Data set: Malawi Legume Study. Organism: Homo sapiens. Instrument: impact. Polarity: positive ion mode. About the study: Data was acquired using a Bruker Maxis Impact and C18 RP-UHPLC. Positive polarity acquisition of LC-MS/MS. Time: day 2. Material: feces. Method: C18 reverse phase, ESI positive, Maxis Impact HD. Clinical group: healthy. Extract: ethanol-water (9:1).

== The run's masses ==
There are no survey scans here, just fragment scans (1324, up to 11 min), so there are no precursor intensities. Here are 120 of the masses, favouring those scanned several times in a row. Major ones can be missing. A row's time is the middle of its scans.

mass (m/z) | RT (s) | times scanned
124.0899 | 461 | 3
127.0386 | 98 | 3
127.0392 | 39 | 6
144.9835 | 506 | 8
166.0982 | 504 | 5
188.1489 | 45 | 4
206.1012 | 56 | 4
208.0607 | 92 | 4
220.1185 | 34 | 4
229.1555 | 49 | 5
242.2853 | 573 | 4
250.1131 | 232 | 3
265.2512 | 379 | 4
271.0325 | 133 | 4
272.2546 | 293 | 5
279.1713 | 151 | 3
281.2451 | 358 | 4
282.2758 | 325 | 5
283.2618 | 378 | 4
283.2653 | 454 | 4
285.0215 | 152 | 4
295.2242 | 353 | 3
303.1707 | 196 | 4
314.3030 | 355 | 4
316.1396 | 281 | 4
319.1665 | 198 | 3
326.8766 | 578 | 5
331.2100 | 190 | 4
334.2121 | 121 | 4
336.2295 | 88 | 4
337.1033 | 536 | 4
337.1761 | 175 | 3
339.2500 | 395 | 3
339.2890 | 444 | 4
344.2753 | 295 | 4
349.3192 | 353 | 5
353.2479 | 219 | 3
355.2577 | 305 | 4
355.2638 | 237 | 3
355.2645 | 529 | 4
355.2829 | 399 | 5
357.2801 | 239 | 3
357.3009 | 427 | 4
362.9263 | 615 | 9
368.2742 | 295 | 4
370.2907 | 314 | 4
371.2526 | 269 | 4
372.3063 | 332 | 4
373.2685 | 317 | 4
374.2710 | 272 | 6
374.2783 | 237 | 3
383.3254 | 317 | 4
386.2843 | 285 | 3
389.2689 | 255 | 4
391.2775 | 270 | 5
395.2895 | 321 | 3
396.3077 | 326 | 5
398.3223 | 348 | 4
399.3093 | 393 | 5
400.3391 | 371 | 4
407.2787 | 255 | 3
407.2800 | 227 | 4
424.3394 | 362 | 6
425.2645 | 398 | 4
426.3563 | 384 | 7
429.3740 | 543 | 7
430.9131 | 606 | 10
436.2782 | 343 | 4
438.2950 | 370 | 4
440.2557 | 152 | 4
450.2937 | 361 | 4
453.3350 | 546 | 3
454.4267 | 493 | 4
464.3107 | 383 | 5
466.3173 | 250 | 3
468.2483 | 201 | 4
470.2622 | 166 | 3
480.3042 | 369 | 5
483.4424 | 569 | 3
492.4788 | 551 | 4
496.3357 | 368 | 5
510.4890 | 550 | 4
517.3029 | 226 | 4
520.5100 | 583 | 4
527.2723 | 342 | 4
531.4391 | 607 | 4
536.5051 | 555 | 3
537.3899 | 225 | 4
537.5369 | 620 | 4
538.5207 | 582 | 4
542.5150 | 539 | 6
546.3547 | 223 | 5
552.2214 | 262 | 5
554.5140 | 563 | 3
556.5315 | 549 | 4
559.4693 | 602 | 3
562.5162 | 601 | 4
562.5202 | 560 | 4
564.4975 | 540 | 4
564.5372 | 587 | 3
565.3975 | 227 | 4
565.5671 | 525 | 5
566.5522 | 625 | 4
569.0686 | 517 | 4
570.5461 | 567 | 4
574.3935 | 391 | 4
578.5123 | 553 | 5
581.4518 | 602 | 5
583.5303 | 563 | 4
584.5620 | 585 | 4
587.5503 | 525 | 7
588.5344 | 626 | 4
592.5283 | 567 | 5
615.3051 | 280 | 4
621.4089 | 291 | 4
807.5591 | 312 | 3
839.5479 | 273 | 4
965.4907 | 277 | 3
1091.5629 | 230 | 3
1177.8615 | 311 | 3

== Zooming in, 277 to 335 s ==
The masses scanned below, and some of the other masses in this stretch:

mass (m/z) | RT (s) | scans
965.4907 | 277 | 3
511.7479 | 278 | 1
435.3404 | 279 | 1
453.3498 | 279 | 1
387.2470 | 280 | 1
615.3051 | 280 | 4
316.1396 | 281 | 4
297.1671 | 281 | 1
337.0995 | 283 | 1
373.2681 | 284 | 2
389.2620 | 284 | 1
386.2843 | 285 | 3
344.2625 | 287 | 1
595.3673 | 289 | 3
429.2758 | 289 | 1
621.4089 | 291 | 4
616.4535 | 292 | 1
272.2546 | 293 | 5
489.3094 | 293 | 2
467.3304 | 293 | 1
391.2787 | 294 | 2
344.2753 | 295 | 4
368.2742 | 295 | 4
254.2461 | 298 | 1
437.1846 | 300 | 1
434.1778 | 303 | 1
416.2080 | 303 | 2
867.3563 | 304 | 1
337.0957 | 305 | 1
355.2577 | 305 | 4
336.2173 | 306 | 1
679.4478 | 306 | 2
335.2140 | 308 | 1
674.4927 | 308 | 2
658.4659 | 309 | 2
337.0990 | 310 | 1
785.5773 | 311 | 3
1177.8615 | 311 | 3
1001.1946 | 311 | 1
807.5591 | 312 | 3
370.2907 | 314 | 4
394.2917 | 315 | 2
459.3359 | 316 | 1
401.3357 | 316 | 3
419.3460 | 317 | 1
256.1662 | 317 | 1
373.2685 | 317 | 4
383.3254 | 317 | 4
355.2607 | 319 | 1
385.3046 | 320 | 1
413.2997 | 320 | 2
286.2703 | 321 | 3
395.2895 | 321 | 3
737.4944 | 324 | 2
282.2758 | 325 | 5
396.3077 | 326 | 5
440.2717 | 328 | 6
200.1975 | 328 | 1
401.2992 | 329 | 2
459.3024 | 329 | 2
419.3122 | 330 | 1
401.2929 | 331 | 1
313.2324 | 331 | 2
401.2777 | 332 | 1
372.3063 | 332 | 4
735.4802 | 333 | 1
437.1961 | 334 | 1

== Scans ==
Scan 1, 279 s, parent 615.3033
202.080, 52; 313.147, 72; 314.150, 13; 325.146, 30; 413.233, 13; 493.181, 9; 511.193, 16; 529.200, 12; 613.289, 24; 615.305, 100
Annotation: No confident formula. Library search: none.

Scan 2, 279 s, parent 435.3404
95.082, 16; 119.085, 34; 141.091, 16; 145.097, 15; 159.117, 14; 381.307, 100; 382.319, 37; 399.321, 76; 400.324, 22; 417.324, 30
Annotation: Neutral losses: 2 H2O to 399.321, 3 H2O to 381.307. By mass alone: 159.117 C12H15+, 145.097 C6H13N2O2+. No confident formula. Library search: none.

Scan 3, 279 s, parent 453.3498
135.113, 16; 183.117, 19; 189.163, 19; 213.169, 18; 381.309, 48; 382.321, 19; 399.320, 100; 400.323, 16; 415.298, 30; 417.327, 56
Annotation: Neutral losses: 2 H2O to 417.327, 3 H2O to 399.320. No confident formula. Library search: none.

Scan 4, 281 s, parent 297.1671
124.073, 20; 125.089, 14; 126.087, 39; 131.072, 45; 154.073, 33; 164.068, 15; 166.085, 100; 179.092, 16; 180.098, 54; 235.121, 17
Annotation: No confident formula. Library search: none.

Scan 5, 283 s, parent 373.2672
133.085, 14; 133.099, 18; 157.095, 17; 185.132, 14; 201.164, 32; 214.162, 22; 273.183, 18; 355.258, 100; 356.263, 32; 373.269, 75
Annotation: Neutral losses: H2O to 355.258. No confident formula. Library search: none.

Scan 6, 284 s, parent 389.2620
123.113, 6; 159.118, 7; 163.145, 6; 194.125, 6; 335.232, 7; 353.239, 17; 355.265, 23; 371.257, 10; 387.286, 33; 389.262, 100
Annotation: Neutral losses: 2 H2O to 353.239, 3 H2O to 335.232. By mass alone: 159.118 C12H15+. No confident formula. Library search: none.

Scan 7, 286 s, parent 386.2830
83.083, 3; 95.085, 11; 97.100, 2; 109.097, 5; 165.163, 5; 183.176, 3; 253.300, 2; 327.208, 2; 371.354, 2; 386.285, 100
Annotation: Neutral losses: C3H9N to 327.208. By mass alone: 97.100 C7H13+. No confident formula. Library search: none.

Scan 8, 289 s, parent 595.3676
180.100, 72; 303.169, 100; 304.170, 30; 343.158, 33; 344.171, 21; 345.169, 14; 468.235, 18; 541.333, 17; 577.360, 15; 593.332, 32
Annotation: C32H45F2N8O+ fits the precursor's mass; [M+H]+ of C32H44F2N8O. Structure not assigned.
Assigned peaks: 577.360 C32H43F2N8+ (H2O lost); 468.235 C24H28F2N7O+; 345.169 C21H21N4O+; 344.171 C18H20F2N5+; 343.158 C21H19N4O+

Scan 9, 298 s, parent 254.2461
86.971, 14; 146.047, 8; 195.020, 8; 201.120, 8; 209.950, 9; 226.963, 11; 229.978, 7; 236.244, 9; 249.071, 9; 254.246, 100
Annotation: Ion formula probably C16H32NO+. This scan alone may not settle the call.

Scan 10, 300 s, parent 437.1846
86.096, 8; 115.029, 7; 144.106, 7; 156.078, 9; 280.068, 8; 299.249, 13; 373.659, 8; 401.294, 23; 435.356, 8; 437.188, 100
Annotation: By mass alone: 86.096 C5H12N+. Often a marker: 86.096 (leucine or isoleucine immonium); isomers are possible. No confident formula. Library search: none.

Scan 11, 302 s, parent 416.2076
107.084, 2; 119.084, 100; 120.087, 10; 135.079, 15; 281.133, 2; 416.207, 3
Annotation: Ion formula probably C23H30NO6+. This scan alone may not settle the call. Much of the strong signal is not assigned to this ion.

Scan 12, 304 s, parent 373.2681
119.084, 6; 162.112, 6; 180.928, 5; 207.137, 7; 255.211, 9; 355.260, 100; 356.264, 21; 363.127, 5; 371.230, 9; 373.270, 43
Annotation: Ion formula probably C19H37N2O5+. This scan alone may not settle the call. (p = 0.71).
Assigned peaks: 373.270 precursor; 355.260 C19H35N2O4+ (H2O lost); 162.112 C7H16NO3+
Ranked candidates for C19H36N2O5 [M+H]+: Lipoxamycin, CC(C)CCCC(=O)CCCCCCC(=O)CCN(O)C(=O)C(N)CO (0.25); 2-amino-N-(3,10-dioxohexadecyl)-N,3-dihydroxypropanamide, CCCCCCC(=O)CCCCCCC(=O)CCN(O)C(=O)C(N)CO (0.09); not listed (0.66)

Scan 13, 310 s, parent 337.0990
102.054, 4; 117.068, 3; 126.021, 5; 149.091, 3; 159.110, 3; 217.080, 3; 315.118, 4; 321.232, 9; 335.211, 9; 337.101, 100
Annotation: By mass alone: 149.091 C5H13N2O3+, 102.054 C4H8NO2+. No confident formula. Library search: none.

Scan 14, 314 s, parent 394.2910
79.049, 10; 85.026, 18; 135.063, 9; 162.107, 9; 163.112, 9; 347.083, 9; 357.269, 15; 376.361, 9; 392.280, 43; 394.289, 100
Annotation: No confident formula. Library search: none.

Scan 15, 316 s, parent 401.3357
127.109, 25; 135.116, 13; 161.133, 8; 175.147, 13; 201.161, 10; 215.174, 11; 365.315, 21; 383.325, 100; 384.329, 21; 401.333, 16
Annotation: Ion formula probably C22H45N2O4+. This scan alone may not settle the call. (p = 0.74).
Assigned peaks: 401.333 precursor; 383.325 C22H43N2O3+ (H2O lost); 365.315 C22H41N2O2+ (2 H2O lost); 215.174 C11H23N2O2+; 201.161 C10H21N2O2+; 175.147 C13H19+; 161.133 C12H17+; 135.116 C10H15+

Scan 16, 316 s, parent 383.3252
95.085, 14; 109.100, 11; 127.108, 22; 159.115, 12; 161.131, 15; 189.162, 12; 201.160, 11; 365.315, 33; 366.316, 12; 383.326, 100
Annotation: Neutral losses: H2O to 365.315. No confident formula. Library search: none.

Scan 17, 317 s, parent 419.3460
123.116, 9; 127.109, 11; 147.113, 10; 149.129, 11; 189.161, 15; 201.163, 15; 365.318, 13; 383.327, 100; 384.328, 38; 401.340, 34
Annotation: Ion formula probably C22H47N2O5+. This ion alone may not settle the call. (p = 0.67).
Assigned peaks: 401.340 C22H45N2O4+ (H2O lost); 383.327 C22H43N2O3+ (2 H2O lost); 365.318 C22H41N2O2+ (3 H2O lost); 201.163 C15H21+; 149.129 C6H17N2O2+; 147.113 C6H15N2O2+; 123.116 C9H15+

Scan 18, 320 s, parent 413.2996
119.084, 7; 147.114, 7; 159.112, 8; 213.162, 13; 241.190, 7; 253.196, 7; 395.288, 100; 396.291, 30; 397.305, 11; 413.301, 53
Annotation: Neutral losses: H2O to 395.288. Candidate ion formulas, none certain: C22H41N2O5+, score 0.52. If right, neutral C22H40N2O5, [M+H]+. If C22H41N2O5+: fragments: 395.288 C22H39N2O4+, 253.196 C19H25+, 241.190 C13H25N2O2+, 159.112 C7H15N2O2+. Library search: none.

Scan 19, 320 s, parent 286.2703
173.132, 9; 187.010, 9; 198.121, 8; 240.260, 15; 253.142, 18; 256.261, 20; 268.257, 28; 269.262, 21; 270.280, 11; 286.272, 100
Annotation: Neutral losses: CH2O to 256.261. No confident formula. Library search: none.

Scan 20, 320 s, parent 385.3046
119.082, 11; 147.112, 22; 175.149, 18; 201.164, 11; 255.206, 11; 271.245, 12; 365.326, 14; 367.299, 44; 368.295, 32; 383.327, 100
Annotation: By mass alone: 147.112 C6H15N2O2+. No confident formula. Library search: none.

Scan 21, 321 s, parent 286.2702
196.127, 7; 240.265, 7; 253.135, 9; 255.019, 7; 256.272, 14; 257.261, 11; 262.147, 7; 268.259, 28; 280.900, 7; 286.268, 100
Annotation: Neutral losses: H2O to 268.259, CH2O2 to 240.265. No confident formula. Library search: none.

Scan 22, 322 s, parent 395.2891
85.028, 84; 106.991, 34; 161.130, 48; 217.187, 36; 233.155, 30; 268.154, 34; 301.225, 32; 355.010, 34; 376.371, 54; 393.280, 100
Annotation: No confident formula. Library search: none.

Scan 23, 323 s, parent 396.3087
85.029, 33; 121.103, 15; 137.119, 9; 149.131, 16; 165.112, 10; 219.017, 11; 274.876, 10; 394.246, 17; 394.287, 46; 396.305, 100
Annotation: By mass alone: 85.029 C4H5O2+. No confident formula. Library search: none.

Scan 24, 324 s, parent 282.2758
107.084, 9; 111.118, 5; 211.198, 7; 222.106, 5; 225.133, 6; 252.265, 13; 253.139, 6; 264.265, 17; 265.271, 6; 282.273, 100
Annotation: Neutral losses: H2O to 264.265, CH2O to 252.265. No confident formula. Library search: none.

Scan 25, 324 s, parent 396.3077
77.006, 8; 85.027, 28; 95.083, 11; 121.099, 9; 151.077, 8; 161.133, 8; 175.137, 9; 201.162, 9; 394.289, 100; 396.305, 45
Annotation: Ion formula probably C23H42NO4+. This scan alone may not settle the call. Much of the strong signal is not assigned to this ion.

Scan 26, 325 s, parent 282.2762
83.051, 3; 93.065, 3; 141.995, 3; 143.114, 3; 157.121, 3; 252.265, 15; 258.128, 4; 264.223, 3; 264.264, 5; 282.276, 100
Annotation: Neutral losses: CH2O to 252.265. No confident formula. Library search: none.

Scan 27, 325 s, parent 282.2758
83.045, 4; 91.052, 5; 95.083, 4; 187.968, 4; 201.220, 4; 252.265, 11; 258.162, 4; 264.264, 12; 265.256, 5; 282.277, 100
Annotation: Neutral losses: H2O to 264.264, CH2O to 252.265. No confident formula. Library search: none.

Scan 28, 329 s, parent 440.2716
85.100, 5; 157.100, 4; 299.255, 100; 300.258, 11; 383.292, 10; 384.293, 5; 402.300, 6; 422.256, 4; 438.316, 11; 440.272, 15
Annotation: Neutral losses: C2H8NO4P to 299.255. By mass alone: 85.100 C6H13+. No confident formula. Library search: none.

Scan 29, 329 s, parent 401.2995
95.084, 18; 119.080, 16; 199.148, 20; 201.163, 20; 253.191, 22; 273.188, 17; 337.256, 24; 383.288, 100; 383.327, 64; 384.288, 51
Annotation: Neutral losses: H2O to 383.288. By mass alone: 119.080 C4H11N2O2+. No confident formula. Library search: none.

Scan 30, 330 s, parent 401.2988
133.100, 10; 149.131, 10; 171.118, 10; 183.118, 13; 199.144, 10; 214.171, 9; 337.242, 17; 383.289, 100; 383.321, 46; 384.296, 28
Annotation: Neutral losses: H2O to 383.289. By mass alone: 171.118 C13H15+. No confident formula. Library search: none.

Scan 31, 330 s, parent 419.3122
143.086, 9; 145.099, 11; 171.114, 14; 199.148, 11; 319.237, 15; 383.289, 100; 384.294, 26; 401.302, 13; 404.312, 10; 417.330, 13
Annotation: Ion formula probably C21H43N2O6+. (p = 0.72).
Assigned peaks: 401.302 C21H41N2O5+ (H2O lost); 383.289 C21H39N2O4+ (2 H2O lost); 319.237 C19H31N2O2+; 199.148 C15H19+; 171.114 C8H15N2O2+; 143.086 C11H11+

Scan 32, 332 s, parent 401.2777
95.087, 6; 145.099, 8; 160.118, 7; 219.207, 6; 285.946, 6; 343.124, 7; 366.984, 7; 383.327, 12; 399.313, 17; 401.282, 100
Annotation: By mass alone: 95.087 C7H11+. No confident formula. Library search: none.

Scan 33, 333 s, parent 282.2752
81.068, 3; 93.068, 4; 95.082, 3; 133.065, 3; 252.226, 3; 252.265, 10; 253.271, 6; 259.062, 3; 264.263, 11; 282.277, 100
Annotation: Neutral losses: CH2O to 252.265. No confident formula. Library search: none.

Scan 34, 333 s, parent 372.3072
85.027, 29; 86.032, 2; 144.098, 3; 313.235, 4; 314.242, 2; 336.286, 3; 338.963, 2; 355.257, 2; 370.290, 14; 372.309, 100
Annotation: Neutral losses: 2 H2O to 336.286, C3H9N to 313.235. No confident formula. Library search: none.

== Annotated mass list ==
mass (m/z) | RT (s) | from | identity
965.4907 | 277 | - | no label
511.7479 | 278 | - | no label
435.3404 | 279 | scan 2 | no label
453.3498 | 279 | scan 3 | no label
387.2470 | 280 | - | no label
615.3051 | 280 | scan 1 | no label
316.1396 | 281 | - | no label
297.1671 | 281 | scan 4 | no label
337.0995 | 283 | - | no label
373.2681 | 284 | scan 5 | no label
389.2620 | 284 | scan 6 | no label
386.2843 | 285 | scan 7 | no label
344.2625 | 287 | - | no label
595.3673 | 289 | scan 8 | probably C32H44F2N8O [M+H]+
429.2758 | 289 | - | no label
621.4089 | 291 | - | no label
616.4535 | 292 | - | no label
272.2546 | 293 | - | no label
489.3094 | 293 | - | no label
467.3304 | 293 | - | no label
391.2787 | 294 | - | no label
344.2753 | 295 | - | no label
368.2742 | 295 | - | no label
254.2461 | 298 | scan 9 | tentatively C16H32NO+
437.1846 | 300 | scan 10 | no label
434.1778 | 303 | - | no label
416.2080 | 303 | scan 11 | tentatively C23H30NO6+ (the spectrum may be mixed)
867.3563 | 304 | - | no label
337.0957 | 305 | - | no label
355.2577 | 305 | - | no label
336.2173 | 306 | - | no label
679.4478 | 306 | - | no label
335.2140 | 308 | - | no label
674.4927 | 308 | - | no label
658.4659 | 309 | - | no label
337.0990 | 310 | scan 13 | no label
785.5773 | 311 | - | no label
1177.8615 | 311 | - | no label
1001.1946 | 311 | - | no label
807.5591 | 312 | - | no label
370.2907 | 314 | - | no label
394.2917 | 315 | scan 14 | no label
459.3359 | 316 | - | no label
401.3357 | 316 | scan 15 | tentatively C22H45N2O4+
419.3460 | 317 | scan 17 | tentatively C22H47N2O5+
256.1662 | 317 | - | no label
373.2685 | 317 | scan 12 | tentatively C19H37N2O5+
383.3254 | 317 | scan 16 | no label
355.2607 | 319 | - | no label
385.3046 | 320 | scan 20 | no label
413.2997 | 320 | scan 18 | no label
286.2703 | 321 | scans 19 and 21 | no label
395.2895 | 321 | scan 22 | no label
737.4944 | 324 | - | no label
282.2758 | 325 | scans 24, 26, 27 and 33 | no label
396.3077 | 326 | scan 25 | tentatively C23H42NO4+ (the spectrum may be mixed)
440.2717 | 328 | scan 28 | no label
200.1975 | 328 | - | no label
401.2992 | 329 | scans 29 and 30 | no label
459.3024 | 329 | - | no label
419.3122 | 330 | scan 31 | tentatively C21H43N2O6+
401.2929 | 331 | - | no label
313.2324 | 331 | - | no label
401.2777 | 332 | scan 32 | no label
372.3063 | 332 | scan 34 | no label
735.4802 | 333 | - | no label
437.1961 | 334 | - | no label